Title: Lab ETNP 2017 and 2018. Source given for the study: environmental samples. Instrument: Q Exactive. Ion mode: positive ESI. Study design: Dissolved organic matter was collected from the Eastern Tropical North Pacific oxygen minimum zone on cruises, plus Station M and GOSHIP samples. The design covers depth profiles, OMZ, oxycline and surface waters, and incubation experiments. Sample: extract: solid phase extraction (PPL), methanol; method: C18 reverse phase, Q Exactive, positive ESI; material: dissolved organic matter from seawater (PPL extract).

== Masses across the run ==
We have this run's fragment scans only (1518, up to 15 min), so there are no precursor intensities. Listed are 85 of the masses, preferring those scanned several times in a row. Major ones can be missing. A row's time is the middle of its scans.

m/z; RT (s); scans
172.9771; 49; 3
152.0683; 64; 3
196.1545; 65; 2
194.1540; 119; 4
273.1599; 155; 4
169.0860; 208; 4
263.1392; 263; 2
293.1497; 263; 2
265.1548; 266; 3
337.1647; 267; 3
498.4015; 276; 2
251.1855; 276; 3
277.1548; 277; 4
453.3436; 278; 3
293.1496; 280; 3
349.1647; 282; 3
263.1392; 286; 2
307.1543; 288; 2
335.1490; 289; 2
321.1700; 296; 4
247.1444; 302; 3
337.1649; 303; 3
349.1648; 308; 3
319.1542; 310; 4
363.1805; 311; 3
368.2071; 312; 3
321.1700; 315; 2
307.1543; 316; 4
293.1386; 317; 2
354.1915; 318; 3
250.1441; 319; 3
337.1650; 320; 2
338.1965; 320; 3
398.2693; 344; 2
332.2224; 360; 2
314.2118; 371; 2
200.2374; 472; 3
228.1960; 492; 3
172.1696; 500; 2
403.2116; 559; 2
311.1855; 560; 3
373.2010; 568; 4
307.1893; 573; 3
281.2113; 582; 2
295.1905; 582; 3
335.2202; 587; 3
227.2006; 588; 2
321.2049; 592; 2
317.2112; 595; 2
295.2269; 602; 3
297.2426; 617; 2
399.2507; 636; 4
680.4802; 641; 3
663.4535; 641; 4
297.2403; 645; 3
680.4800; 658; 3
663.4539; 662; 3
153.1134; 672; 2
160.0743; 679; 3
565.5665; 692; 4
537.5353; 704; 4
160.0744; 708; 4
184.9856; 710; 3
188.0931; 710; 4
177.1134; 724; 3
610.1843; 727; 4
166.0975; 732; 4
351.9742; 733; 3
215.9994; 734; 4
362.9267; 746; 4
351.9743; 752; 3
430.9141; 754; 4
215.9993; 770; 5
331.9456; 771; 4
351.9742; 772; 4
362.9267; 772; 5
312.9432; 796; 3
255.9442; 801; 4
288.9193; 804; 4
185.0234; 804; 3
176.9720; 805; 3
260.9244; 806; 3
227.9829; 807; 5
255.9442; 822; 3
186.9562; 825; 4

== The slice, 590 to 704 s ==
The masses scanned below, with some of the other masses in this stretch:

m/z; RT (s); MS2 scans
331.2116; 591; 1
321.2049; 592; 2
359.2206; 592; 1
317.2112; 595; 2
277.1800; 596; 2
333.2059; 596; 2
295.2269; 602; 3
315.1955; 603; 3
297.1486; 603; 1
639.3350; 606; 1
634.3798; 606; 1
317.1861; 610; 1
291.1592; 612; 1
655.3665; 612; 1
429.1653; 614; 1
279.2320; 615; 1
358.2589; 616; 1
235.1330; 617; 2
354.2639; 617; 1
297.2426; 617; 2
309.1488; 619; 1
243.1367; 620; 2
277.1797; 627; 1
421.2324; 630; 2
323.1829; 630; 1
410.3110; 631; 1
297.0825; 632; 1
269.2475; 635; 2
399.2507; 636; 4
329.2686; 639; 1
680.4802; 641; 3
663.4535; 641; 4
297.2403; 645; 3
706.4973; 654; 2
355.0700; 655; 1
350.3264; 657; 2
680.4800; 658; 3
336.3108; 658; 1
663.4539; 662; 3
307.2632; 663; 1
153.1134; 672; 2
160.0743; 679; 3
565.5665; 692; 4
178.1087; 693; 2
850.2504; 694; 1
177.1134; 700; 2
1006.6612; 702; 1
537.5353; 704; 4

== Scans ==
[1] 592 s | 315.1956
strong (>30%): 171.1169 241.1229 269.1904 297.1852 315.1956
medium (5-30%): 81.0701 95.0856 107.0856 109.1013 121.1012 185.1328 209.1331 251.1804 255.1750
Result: Ion formula C20H27O3+; adduct and structure open. (p = 1.00).
Assigned peaks: 81.0701 = C6H9+; 95.0856 = C7H11+; 107.0856 = C8H11+; 109.1013 = C8H13+; 121.1012 = C9H13+; 171.1169 = C13H15+; 185.1328 = C14H17+; 209.1331 = C16H17+; 241.1229 = C16H17O2+ (loss of C4H10O); 251.1804 = C19H23+ (loss of CH2O2 + H2O); 255.1750 = C18H23O+ (loss of C2H4O2); 269.1904 = C19H25O+ (loss of CH2O2); 297.1852 = C20H25O2+ (loss of H2O); 315.1956 = C20H27O3+ (precursor)

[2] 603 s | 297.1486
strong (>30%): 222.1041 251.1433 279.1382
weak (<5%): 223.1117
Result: Ion C19H21O3+, likely [M+H]+ of C19H20O3; structure open. (p = 0.73).
Assigned peaks: 222.1041 = C16H14O+•; 223.1117 = C16H15O+ (loss of C3H6O2); 251.1433 = C18H19O+ (loss of CH2O2); 279.1382 = C19H19O2+ (loss of H2O)
Chance of each structure for C19H20O3 [M+H]+: Cryptotanshinone, CC1COC2=C1C(=O)C(=O)c1c2ccc2c1CCCC2(C)C: 0.23; other: 0.77

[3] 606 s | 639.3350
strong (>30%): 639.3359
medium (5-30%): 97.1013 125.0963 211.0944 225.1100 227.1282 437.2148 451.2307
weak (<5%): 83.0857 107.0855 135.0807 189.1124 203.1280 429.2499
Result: Ion C31H52NaO12+, likely [M+Na]+ of C31H52O12; structure open. (p = 0.99).
Assigned peaks: 83.0857 = C6H11+; 97.1013 = C7H13+; 107.0855 = C8H11+; 125.0963 = C8H13O+; 135.0807 = C9H11O+; 189.1124 = C9H17O4+; 203.1280 = C10H19O4+; 211.0944 = C9H16NaO4+; 225.1100 = C10H18NaO4+; 227.1282 = C12H19O4+; 429.2499 = C22H37O8+; 437.2148 = C21H34NaO8+; 451.2307 = C22H36NaO8+; 639.3359 = C31H52NaO12+ (precursor)

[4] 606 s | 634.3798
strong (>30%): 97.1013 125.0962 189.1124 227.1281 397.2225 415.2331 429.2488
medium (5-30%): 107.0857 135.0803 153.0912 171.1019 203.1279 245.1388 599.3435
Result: Elutes with scan 3, and together they fit one molecule, C31H52O12, as [M+Na]+ there and [M+NH4]+ here. The ion is then C31H56NO12+.
Assigned peaks: 97.1013 = C7H13+; 107.0857 = C8H11+; 125.0962 = C8H13O+; 135.0803 = C9H11O+; 153.0912 = C9H13O2+; 171.1019 = C9H15O3+; 189.1124 = C9H17O4+; 203.1279 = C10H19O4+; 227.1281 = C12H19O4+; 245.1388 = C12H21O5+; 397.2225 = C21H33O7+; 415.2331 = C21H35O8+; 429.2488 = C22H37O8+; 599.3435 = C31H51O11+ (loss of H2O + NH3)

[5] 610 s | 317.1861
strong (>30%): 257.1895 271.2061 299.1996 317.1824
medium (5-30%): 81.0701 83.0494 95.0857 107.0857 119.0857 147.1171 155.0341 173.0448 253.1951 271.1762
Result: Tentative composition C18H25N2O3+. The call may need more than this one scan. (p = 0.56).
Assigned peaks: 81.0701 = C6H9+; 83.0494 = C5H7O+; 95.0857 = C7H11+; 107.0857 = C8H11+; 119.0857 = C9H11+; 147.1171 = C11H15+
Chance of each structure for C18H24N2O3 [M+H]+: Amquinate, CCCc1cc2c(O)c(C(=O)OC)cnc2cc1N(CC)CC: 0.10; CCC1=C(C)C(=O)NC1=Cc1[nH]c(C)c(C)c1CCC(=O)OC: 0.05; other: 0.85

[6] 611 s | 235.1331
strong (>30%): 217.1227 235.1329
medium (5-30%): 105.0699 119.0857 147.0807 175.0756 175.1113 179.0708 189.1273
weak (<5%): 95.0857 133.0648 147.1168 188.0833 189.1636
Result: Ion C14H19O3+, likely [M+H]+ of C14H18O3; structure open. (p = 0.88).
Assigned peaks: 95.0857 = C7H11+; 105.0699 = C8H9+; 119.0857 = C9H11+; 133.0648 = C9H9O+; 147.0807 = C10H11O+ (loss of C4H8O2); 147.1168 = C11H15+ (loss of C3H4O3); 175.0756 = C11H11O2+ (loss of C3H8O); 175.1113 = C12H15O+ (loss of C2H4O2); 179.0708 = C10H11O3+ (loss of C4H8); 189.1273 = C13H17O+ (loss of CH2O2); 217.1227 = C14H17O2+ (loss of H2O); 235.1329 = C14H19O3+ (precursor)

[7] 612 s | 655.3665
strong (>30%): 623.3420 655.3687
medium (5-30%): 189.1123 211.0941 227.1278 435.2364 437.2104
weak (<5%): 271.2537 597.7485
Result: Ion C32H56NaO12+, likely [M+Na]+ of C32H56O12; structure open. (p = 0.96).
Assigned peaks: 189.1123 = C9H17O4+; 211.0941 = C9H16NaO4+; 227.1278 = C12H19O4+; 435.2364 = C22H36NaO7+; 623.3420 = C31H52NaO11+ (loss of CH4O); 655.3687 = C32H56NaO12+ (precursor)

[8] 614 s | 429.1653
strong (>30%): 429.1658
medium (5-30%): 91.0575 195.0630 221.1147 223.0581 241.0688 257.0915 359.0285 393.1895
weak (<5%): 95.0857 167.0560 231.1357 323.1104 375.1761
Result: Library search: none. Formula: undetermined. Precursor loses HCl to 393.1895. Small ions: 95.0857 C7H11+.

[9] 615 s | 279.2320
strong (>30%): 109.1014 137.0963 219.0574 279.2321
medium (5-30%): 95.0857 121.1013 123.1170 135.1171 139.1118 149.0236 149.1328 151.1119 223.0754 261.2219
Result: Ion formula C18H31O2+; adduct and structure open. (p = 0.99).
Assigned peaks: 95.0857 = C7H11+; 109.1014 = C8H13+; 121.1013 = C9H13+; 123.1170 = C9H15+; 135.1171 = C10H15+; 137.0963 = C9H13O+; 139.1118 = C9H15O+; 149.1328 = C11H17+; 151.1119 = C10H15O+; 261.2219 = C18H29O+ (loss of H2O); 279.2321 = C18H31O2+ (precursor)

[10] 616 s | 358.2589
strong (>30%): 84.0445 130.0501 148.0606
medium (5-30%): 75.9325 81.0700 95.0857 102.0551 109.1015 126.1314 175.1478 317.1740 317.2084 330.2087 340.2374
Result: Level 2: C19H35NO5 | [M+H]+ | CCCCCCCCCCCCCC(=O)NC(CCC(=O)O)C(=O)O Chain, branch and double-bond positions are not determined.
Assigned peaks: 81.0700 = C6H9+; 84.0445 = C4H6NO+; 95.0857 = C7H11+; 102.0551 = C4H8NO2+; 109.1015 = C8H13+; 130.0501 = C5H8NO3+; 148.0606 = C5H10NO4+

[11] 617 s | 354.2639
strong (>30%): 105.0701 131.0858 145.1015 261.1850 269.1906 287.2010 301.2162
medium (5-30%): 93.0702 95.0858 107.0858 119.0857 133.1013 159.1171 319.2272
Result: Ion C20H36NO4+, likely [M+NH4]+ of C20H32O4; structure open. (p = 0.98).
Assigned peaks: 93.0702 = C7H9+; 95.0858 = C7H11+; 105.0701 = C8H9+; 107.0858 = C8H11+; 119.0857 = C9H11+; 131.0858 = C10H11+; 133.1013 = C10H13+; 145.1015 = C11H13+; 159.1171 = C12H15+; 261.1850 = C17H25O2+; 269.1906 = C19H25O+; 287.2010 = C19H27O2+; 301.2162 = C20H29O2+ (loss of 2 H2O + NH3); 319.2272 = C20H31O3+ (loss of H2O + NH3)

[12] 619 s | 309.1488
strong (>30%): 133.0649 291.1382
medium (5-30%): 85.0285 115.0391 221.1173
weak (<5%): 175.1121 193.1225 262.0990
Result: Ion formula C20H21O3+; adduct and structure open. (p = 1.00).
Assigned peaks: 85.0285 = C4H5O2+; 115.0391 = C5H7O3+; 133.0649 = C9H9O+; 175.1121 = C12H15O+; 193.1225 = C12H17O2+; 221.1173 = C13H17O3+ (loss of C7H4); 291.1382 = C20H19O2+ (loss of H2O)

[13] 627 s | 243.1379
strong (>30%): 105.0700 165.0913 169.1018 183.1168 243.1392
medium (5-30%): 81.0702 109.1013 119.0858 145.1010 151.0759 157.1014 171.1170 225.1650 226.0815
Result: Ion formula C16H19O2+; adduct and structure open. May be an in-source fragment. (p = 0.99).
Assigned peaks: 81.0702 = C6H9+; 105.0700 = C8H9+; 109.1013 = C8H13+; 119.0858 = C9H11+; 145.1010 = C11H13+ (loss of C5H6O2); 151.0759 = C9H11O2+ (loss of C7H8); 157.1014 = C12H13+ (loss of C4H6O2); 165.0913 = C10H13O2+ (loss of C6H6); 169.1018 = C13H13+ (loss of C3H6O2); 171.1170 = C13H15+ (loss of C3H4O2); 183.1168 = C14H15+ (loss of C2H4O2); 243.1392 = C16H19O2+ (precursor)

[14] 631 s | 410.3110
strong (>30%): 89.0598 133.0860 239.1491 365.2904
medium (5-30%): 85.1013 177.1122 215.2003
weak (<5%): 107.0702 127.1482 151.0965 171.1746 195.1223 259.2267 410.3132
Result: Ion C20H44NO7+, likely [M+NH4]+ of C20H40O7; structure open. (p = 0.91).
Assigned peaks: 85.1013 = C6H13+; 89.0598 = C4H9O2+; 127.1482 = C9H19+; 133.0860 = C6H13O3+; 151.0965 = C6H15O4+; 177.1122 = C8H17O4+; 215.2003 = C13H27O2+; 239.1491 = C10H23O6+; 259.2267 = C15H31O3+; 365.2904 = C19H41O6+ (loss of CH3NO); 410.3132 = C20H44NO7+ (precursor)
Chance of each structure for C20H40O7 [M+NH4]+: CCCCCCCCCOCCOCCOCCOCCOCCOC=O (in silico): 0.14; other: 0.86

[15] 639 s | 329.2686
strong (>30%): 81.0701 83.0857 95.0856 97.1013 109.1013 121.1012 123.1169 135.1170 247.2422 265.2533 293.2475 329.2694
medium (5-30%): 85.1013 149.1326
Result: Likely Nonadecandioic acid, O=C(O)CCCCCCCCCCCCCCCCCC(=O)O or a close isomer (C19H36O4, [M+H]+). (p = 0.73).
Assigned peaks: 81.0701 = C6H9+; 83.0857 = C6H11+; 85.1013 = C6H13+; 95.0856 = C7H11+; 97.1013 = C7H13+; 109.1013 = C8H13+; 121.1012 = C9H13+; 123.1169 = C9H15+; 135.1170 = C10H15+; 149.1326 = C11H17+; 247.2422 = C18H31+; 265.2533 = C18H33O+ (loss of CH2O2 + H2O); 293.2475 = C19H33O2+ (loss of 2 H2O); 329.2694 = C19H37O4+ (precursor)

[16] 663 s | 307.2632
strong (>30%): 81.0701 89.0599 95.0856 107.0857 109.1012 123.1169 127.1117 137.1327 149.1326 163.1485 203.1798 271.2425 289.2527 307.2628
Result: Ion formula C20H35O2+; adduct and structure open. (p = 1.00).
Assigned peaks: 81.0701 = C6H9+; 95.0856 = C7H11+; 107.0857 = C8H11+; 109.1012 = C8H13+; 123.1169 = C9H15+; 127.1117 = C8H15O+; 137.1327 = C10H17+; 149.1326 = C11H17+; 163.1485 = C12H19+; 203.1798 = C15H23+; 271.2425 = C20H31+ (loss of 2 H2O); 289.2527 = C20H33O+ (loss of H2O); 307.2628 = C20H35O2+ (precursor)

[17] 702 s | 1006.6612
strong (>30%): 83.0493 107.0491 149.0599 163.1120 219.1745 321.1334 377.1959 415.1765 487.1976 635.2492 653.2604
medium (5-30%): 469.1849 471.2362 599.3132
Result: Tentative composition C59H92NO12+. (p = 0.58).
Assigned peaks: 83.0493 = C5H7O+; 107.0491 = C7H7O+; 149.0599 = C9H9O2+; 163.1120 = C11H15O+; 219.1745 = C15H23O+; 321.1334 = C17H21O6+; 377.1959 = C21H29O6+; 415.1765 = C23H27O7+; 469.1849 = C26H29O8+; 487.1976 = C26H31O9+; 653.2604 = C35H41O12+
Chance of each structure for C59H88O12 [M+NH4]+: CC(C)(C)c1cc(CCC(=O)OCC(COC(=O)CCO)(COC(=O)CCc2cc(C(C)(C)C)c(O)c(C(C)(C)C)c2)COC(=O)CCc2cc(C(C)(C)C)c(O)c(C(C)(C)C)c2)cc(C(C)(C)C)c1O (in silico): 0.10; other: 0.90

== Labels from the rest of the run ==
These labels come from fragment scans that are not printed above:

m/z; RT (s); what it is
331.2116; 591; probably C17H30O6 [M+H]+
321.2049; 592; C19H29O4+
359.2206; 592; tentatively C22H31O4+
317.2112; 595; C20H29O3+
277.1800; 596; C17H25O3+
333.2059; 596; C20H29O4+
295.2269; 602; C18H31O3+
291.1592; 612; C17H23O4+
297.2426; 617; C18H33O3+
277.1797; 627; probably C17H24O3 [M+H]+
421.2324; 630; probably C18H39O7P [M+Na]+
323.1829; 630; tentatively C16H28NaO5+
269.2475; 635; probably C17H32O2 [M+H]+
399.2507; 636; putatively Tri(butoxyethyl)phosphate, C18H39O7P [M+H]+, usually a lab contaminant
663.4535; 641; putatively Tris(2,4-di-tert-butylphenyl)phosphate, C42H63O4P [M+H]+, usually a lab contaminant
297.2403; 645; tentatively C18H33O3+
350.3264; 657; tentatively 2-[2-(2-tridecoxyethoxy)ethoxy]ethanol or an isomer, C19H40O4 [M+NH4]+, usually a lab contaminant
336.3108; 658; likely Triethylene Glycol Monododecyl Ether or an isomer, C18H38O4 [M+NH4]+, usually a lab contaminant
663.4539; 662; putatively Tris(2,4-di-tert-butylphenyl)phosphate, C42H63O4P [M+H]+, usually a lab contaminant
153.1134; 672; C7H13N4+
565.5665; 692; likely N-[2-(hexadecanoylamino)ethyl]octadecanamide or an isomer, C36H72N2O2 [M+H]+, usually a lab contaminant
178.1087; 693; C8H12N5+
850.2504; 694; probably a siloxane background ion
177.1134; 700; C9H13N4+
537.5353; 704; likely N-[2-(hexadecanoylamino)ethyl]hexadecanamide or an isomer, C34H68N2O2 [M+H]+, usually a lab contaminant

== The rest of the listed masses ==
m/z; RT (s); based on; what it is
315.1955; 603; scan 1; C20H27O3+
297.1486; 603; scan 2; probably C19H20O3 [M+H]+
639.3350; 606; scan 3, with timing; probably [M+Na]+ of the molecule that gives 634.3798 (C31H52O12)
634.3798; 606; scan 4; probably C31H52O12 [M+NH4]+
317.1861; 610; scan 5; tentatively C18H25N2O3+
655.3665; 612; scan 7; probably C32H56O12 [M+Na]+
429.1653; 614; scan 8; unknown
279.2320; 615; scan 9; C18H31O2+
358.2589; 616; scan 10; putatively CCCCCCCCCCCCCC(=O)NC(CCC(=O)O)C(=O)O or an isomer, C19H35NO5 [M+H]+
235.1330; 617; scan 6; probably C14H18O3 [M+H]+
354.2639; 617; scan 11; probably C20H32O4 [M+NH4]+
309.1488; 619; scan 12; C20H21O3+
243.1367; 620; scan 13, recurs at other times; C16H19O2+ (perhaps background, or a peak's tail)
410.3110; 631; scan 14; probably C20H40O7 [M+NH4]+
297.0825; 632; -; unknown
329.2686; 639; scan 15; likely Nonadecandioic acid or an isomer, C19H36O4 [M+H]+
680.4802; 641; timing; probably [M+NH4]+ of the molecule that gives 663.4535 (putatively Tris(2,4-di-tert-butylphenyl)phosphate), usually a lab contaminant
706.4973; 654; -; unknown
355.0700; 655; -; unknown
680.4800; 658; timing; probably [M+NH4]+ of the molecule that gives 663.4539 (putatively Tris(2,4-di-tert-butylphenyl)phosphate), usually a lab contaminant
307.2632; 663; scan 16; C20H35O2+
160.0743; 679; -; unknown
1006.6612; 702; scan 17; tentatively C59H92NO12+

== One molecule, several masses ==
- At 606 s, 2 masses probably come from one molecule, C31H52O12: 634.3798 [M+NH4]+ and 639.3350 [M+Na]+.
- At 641 s, 2 masses probably come from one molecule, putatively Tris(2,4-di-tert-butylphenyl)phosphate (C42H63O4P), usually a lab contaminant: 663.4535 [M+H]+ and 680.4802 [M+NH4]+.
- At 662 s, 2 masses probably come from one molecule, putatively Tris(2,4-di-tert-butylphenyl)phosphate (C42H63O4P), usually a lab contaminant: 663.4539 [M+H]+ and 680.4800 [M+NH4]+.